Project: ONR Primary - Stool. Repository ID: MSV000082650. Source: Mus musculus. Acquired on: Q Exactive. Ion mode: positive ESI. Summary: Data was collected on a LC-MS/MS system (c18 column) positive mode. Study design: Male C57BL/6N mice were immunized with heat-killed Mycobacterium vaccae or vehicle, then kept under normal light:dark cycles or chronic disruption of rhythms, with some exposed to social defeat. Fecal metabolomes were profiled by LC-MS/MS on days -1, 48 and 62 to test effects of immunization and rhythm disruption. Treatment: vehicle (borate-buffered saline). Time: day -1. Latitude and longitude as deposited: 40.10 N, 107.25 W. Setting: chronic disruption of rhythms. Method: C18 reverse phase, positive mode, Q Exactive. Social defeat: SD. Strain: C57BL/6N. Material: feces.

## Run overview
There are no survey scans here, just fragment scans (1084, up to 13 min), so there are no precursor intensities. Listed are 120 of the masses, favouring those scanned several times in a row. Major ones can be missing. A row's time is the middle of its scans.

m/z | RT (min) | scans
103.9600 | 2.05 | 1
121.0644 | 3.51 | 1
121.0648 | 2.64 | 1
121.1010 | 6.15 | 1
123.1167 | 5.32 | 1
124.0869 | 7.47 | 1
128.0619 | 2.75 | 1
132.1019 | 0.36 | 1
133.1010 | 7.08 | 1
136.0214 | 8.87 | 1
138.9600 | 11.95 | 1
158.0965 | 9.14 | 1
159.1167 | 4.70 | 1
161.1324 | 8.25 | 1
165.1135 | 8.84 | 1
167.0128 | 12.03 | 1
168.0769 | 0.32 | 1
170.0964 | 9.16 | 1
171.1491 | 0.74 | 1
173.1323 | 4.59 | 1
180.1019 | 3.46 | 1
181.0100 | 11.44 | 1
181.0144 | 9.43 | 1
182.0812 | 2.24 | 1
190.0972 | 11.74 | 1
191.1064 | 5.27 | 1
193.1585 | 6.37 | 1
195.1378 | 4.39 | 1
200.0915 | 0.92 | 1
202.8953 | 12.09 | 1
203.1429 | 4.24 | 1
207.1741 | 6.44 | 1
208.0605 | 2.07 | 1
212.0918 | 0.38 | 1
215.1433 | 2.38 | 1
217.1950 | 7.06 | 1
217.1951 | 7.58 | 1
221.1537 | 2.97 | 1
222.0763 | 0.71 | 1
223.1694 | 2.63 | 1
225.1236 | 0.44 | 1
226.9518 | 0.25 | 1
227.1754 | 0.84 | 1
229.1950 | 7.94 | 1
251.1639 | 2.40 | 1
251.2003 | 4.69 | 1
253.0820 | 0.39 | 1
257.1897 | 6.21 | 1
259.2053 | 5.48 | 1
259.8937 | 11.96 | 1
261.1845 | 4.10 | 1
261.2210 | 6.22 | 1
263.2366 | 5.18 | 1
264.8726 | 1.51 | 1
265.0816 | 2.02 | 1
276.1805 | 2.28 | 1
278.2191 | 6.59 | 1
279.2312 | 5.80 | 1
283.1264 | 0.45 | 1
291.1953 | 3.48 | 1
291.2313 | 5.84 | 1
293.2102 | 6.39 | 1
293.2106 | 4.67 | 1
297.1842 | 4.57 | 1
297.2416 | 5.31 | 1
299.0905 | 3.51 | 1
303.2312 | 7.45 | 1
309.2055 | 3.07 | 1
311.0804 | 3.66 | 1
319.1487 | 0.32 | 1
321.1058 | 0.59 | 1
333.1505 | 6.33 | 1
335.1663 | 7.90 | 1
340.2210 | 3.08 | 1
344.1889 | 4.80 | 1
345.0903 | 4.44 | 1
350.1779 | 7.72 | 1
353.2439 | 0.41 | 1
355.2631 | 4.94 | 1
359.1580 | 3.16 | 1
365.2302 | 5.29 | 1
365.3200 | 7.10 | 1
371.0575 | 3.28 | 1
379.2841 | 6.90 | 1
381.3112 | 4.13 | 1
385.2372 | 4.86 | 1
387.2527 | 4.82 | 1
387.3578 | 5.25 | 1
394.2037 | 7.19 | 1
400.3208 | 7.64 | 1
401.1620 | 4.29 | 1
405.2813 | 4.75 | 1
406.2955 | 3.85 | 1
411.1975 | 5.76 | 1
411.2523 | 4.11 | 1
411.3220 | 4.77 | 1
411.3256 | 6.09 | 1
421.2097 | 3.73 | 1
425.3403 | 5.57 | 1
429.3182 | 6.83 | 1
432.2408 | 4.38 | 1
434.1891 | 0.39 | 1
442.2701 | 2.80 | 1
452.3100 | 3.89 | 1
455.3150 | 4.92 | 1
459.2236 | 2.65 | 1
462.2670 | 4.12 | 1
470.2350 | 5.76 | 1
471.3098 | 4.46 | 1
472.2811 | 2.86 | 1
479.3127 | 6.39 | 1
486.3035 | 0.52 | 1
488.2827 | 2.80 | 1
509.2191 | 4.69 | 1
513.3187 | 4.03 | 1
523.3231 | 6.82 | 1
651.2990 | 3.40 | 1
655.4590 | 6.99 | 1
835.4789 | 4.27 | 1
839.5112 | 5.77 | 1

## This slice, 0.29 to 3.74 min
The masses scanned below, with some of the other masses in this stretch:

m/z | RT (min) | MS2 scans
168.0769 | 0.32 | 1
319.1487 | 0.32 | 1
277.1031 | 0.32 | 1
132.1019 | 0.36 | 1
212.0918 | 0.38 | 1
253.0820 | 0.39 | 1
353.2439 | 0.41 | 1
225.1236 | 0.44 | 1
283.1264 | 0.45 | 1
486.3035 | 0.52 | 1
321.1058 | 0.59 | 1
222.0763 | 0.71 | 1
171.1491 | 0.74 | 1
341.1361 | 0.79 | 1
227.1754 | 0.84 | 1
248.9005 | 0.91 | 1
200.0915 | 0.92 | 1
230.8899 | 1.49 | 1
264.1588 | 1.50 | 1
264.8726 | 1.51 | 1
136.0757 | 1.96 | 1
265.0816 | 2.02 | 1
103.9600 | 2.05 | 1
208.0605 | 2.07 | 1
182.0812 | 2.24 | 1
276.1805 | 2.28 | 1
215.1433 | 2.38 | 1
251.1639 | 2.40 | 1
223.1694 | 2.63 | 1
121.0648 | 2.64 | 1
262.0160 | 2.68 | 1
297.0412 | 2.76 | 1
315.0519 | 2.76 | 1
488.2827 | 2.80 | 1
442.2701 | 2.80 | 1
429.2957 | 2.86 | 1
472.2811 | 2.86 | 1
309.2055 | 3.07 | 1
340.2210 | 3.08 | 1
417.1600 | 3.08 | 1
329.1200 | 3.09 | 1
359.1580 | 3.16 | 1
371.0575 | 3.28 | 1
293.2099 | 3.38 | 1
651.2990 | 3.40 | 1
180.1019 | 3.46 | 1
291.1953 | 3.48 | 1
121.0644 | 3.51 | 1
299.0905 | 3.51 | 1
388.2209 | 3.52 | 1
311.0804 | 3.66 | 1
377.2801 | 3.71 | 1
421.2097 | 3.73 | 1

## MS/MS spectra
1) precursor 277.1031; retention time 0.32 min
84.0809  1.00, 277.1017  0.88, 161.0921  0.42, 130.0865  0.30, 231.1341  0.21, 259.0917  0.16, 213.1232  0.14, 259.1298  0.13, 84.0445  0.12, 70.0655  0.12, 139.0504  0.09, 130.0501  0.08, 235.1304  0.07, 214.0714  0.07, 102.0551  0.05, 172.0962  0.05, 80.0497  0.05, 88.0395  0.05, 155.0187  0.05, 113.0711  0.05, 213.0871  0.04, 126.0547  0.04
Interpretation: C10H17N2O7+; most likely C10H16N2O7 as [M+H]+. No structure assigned. This scan alone may not settle the call. Confidence 0.74.
Peak formulas, by exact mass: 277.1017 C10H17N2O7+ precursor | 259.0917 C10H15N2O6+ | 214.0714 C9H12NO5+ | 213.0871 C9H13N2O4+ | 172.0962 C8H14NO3+ | 161.0921 C6H13N2O3+ | 139.0504 C6H7N2O2+ | 130.0865 C6H12NO2+ | 130.0501 C5H8NO3+ | 126.0547 C6H8NO2+ | 113.0711 C5H9N2O+ | 102.0551 C4H8NO2+ | 88.0395 C3H6NO2+ | 84.0809 C5H10N+ | 84.0445 C4H6NO+ | 80.0497 C5H6N+ | 70.0655 C4H8N+

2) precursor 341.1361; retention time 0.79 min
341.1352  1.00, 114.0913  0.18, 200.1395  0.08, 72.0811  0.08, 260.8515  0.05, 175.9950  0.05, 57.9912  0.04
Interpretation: Low-mass fragments fit 114.0913 C6H12NO+, 72.0811 C4H10N+.

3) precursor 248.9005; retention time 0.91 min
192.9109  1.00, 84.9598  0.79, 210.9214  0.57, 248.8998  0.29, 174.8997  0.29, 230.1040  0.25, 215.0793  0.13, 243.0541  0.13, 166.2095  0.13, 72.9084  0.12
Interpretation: Likely inorganic or metal-containing ion. Confidence 0.80.

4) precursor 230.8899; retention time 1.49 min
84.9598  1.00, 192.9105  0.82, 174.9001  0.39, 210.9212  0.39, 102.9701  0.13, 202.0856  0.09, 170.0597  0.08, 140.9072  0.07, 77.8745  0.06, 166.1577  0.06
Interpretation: Likely inorganic or metal-containing ion. Confidence 0.80.

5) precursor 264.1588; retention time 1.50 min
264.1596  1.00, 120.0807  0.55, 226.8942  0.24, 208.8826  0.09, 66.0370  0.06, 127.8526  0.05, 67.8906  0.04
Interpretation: Tentative composition C15H22NO3+. Confidence 0.79.
Peak formulas, by exact mass: 264.1596 C15H22NO3+ precursor | 120.0807 C8H10N+
Ranked candidates for C15H21NO3 [M+H]+: Phe-C6:0, CCCCCC(=O)NC(Cc1ccccc1)C(=O)O: 8% | 2-(4-methylpentanoylamino)-3-phenylpropanoic acid, CC(C)CCC(=O)NC(Cc1ccccc1)C(=O)O: 4% | CC(C)(C)OC(=O)NC(Cc1ccccc1)C1CO1: 4% | something else: 84%

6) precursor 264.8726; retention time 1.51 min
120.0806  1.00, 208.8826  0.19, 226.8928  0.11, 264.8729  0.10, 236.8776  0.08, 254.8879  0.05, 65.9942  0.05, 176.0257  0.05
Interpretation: Likely inorganic or metal-containing ion. Confidence 0.80.

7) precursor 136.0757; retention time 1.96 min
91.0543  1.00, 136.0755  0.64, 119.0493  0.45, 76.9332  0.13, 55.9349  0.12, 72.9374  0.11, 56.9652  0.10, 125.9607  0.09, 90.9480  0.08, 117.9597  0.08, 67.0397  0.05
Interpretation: Composition C8H10NO+; not identified further. This scan alone may not settle the call. Confidence 0.98.
Peak formulas, by exact mass: 136.0755 C8H10NO+ precursor | 119.0493 C8H7O+ | 91.0543 C7H7+

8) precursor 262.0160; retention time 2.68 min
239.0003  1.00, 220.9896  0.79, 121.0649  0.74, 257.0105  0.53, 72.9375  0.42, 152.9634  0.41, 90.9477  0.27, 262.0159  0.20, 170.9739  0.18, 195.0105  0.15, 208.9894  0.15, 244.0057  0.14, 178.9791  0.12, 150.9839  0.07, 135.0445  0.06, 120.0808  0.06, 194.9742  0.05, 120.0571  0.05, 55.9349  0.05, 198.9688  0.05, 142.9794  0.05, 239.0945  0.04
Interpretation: Reads as iron adduct ion (FeC11H12NO3+). Confidence 0.75.

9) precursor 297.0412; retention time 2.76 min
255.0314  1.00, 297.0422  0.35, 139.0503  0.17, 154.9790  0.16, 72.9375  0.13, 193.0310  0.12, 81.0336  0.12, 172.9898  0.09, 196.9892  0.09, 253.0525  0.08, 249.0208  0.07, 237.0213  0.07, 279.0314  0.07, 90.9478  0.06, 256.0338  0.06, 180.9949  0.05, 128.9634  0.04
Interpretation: Losses from the precursor: C2H2O to 255.0314. Low-mass fragments fit 81.0336 C5H5O+.

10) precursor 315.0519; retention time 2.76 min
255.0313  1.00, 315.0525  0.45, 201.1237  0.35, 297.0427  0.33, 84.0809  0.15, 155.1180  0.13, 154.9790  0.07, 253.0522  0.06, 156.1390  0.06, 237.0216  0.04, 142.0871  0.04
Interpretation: Losses from the precursor: H2O to 297.0427, C2H4O2 to 255.0313. Low-mass fragments fit 84.0809 C5H10N+. Commonly read as 84.0809 (lysine or pipecolate immonium), though other structures fit.

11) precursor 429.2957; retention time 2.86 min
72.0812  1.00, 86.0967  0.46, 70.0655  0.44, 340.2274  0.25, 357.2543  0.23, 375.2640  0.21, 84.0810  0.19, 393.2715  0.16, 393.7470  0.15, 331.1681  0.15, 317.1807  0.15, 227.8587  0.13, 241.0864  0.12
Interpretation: C22H41N2O6+; most likely C22H40N2O6 as [M+H]+. No structure assigned. Confidence 0.89.
Peak formulas, by exact mass: 375.2640 C22H35N2O3+ | 357.2543 C22H33N2O2+ | 340.2274 C22H30NO2+ | 86.0967 C5H12N+ | 84.0810 C5H10N+ | 72.0812 C4H10N+ | 70.0655 C4H8N+

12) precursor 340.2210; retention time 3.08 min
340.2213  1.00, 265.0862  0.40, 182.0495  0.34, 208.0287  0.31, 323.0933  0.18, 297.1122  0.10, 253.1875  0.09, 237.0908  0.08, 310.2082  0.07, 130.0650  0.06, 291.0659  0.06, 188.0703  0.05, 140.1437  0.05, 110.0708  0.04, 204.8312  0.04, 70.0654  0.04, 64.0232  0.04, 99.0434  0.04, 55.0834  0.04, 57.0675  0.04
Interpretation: Low-mass fragments fit 140.1437 C9H18N+, 130.0650 C9H8N+, 110.0708 C5H8N3+, 70.0654 C4H8N+.

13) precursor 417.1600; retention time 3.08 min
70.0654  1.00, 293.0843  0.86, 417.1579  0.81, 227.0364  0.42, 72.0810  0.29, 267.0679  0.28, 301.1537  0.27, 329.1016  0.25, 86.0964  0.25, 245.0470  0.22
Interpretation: Low-mass fragments fit 86.0964 C5H12N+, 72.0810 C4H10N+, 70.0654 C4H8N+. Commonly read as 86.0964 (leucine or isoleucine immonium), 70.0654 (proline immonium), though other structures fit. Formula candidates: C25H22FN2O3+, score 0.11.

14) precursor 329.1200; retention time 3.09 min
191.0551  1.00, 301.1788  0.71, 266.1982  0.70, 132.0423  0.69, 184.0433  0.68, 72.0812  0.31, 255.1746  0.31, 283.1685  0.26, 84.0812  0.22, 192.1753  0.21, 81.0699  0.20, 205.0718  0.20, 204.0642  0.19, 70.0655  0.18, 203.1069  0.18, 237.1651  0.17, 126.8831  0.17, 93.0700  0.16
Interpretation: Low-mass fragments fit 93.0700 C7H9+, 84.0812 C5H10N+, 81.0699 C6H9+, 72.0812 C4H10N+, 70.0655 C4H8N+. Commonly read as 84.0812 (lysine or pipecolate immonium), 70.0655 (proline immonium), though other structures fit.

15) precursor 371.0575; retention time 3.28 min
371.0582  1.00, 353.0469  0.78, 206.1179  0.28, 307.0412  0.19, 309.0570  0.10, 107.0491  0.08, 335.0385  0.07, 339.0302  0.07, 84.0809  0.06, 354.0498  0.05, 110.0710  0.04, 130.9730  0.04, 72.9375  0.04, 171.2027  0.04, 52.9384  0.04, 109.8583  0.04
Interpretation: Losses from the precursor: H2O to 353.0469, CH2O2 + H2O to 307.0412. Low-mass fragments fit 110.0710 C5H8N3+, 107.0491 C7H7O+, 84.0809 C5H10N+. Formula candidates: C14H16ClN4O4S+, score 0.18.

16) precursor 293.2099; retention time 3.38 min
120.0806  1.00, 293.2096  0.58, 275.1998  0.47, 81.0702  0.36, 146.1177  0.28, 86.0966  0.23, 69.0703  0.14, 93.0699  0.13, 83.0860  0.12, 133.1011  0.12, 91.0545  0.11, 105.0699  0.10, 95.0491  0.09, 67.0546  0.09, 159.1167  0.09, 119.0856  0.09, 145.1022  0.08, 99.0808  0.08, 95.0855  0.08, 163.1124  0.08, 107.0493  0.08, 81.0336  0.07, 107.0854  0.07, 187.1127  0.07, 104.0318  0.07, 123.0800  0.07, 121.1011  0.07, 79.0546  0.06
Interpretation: Losses from the precursor: H2O to 275.1998. Low-mass fragments fit 163.1124 C11H15O+, 159.1167 C12H15+, 133.1011 C10H13+, 121.1011 C9H13+, 119.0856 C9H11+, 107.0854 C8H11+, 107.0493 C7H7O+, 105.0699 C8H9+, 99.0808 C6H11O+, 95.0855 C7H11+, 95.0491 C6H7O+, 93.0699 C7H9+, 91.0545 C7H7+, 86.0966 C5H12N+, 83.0860 C6H11+, 81.0702 C6H9+, 81.0336 C5H5O+, 79.0546 C6H7+, 69.0703 C5H9+, 67.0546 C5H7+. Commonly read as 86.0966 (leucine or isoleucine immonium), though other structures fit.

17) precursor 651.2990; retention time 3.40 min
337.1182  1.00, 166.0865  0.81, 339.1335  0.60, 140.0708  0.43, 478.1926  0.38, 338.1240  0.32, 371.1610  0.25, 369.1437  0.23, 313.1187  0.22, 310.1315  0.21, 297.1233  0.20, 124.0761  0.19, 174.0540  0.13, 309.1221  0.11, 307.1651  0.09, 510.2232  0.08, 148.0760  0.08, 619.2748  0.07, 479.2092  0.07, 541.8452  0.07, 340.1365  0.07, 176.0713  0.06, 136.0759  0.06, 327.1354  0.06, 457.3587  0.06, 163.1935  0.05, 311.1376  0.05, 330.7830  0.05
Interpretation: C34H43N4O9+; most likely C34H42N4O9 as [M+H]+. No structure assigned. Confidence 0.86.
Peak formulas, by exact mass: 619.2748 C33H39N4O8+ | 510.2232 C27H32N3O7+ | 371.1610 C20H23N2O5+ | 369.1437 C20H21N2O5+ | 339.1335 C19H19N2O4+ | 337.1182 C19H17N2O4+ | 327.1354 C18H19N2O4+ | 313.1187 C17H17N2O4+ | 310.1315 C18H18N2O3+• | 309.1221 C18H17N2O3+ | 307.1651 C16H23N2O4+ | 297.1233 C17H17N2O3+ | 176.0713 C10H10NO2+ | 174.0540 C8H6N4O+• | 166.0865 C9H12NO2+ | 148.0760 C9H10NO+ | 140.0708 C7H10NO2+ | 136.0759 C8H10NO+ | 124.0761 C7H10NO+

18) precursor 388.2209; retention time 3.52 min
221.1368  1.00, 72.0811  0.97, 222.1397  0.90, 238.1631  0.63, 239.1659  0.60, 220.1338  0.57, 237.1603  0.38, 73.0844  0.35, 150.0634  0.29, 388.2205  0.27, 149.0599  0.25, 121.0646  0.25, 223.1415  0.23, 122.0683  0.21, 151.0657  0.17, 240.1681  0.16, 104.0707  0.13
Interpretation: Low-mass fragments fit 121.0646 C8H9O+, 104.0707 C4H10NO2+, 72.0811 C4H10N+.

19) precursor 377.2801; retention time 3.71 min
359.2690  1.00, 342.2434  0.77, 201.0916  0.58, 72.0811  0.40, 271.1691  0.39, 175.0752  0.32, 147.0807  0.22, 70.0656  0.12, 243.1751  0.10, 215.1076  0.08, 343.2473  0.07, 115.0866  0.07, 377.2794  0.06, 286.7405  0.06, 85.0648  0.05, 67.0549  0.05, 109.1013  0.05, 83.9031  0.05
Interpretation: C22H37N2O3+; most likely C22H36N2O3 as [M+H]+. No structure assigned. Confidence 0.86.
Peak formulas, by exact mass: 377.2794 C22H37N2O3+ precursor | 359.2690 C22H35N2O2+ | 342.2434 C22H32NO2+ | 243.1751 C17H23O+ | 201.0916 C13H13O2+ | 175.0752 C11H11O2+ | 147.0807 C10H11O+ | 115.0866 C5H11N2O+ | 109.1013 C8H13+ | 85.0648 C5H9O+ | 72.0811 C4H10N+ | 70.0656 C4H8N+ | 67.0549 C5H7+

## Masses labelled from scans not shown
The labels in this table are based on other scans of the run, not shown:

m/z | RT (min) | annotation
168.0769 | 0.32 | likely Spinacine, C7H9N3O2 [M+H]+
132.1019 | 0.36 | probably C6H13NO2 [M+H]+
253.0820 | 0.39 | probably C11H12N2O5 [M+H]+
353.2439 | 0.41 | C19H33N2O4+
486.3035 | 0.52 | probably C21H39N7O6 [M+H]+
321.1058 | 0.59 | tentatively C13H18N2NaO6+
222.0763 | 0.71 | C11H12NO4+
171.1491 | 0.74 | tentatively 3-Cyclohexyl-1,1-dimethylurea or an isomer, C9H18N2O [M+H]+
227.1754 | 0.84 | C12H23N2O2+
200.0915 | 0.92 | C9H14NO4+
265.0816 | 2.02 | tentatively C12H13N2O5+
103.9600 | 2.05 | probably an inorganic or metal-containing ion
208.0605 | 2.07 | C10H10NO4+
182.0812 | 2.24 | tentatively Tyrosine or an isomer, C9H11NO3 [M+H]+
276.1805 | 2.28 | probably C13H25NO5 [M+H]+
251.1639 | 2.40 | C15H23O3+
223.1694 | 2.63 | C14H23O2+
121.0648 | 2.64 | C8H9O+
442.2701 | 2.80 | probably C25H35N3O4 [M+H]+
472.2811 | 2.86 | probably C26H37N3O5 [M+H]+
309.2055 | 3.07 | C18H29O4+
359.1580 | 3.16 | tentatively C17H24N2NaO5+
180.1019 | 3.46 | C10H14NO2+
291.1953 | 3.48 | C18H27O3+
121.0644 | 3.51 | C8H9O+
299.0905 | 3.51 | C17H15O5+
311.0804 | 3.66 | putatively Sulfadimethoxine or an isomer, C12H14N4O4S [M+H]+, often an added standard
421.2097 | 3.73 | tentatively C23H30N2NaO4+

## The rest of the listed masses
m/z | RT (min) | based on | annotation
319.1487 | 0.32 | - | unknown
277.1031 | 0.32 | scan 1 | probably C10H16N2O7 [M+H]+
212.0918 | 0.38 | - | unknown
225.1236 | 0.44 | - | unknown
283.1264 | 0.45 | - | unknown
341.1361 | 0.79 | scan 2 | unknown
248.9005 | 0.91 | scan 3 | probably an inorganic or metal-containing ion
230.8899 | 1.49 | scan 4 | probably an inorganic or metal-containing ion
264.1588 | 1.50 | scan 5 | tentatively C15H22NO3+
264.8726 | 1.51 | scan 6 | probably an inorganic or metal-containing ion
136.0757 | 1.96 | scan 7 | probably C8H10NO+
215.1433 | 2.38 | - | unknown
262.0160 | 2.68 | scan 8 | probably an iron adduct ion
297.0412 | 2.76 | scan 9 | unknown
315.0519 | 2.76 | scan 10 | unknown
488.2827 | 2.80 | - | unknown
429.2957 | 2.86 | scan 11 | probably C22H40N2O6 [M+H]+
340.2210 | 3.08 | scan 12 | unknown
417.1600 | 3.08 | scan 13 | unknown
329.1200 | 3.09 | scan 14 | unknown
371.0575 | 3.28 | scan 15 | unknown
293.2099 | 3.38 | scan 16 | unknown
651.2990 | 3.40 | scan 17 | probably C34H42N4O9 [M+H]+
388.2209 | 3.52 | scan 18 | unknown
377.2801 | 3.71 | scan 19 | probably C22H36N2O3 [M+H]+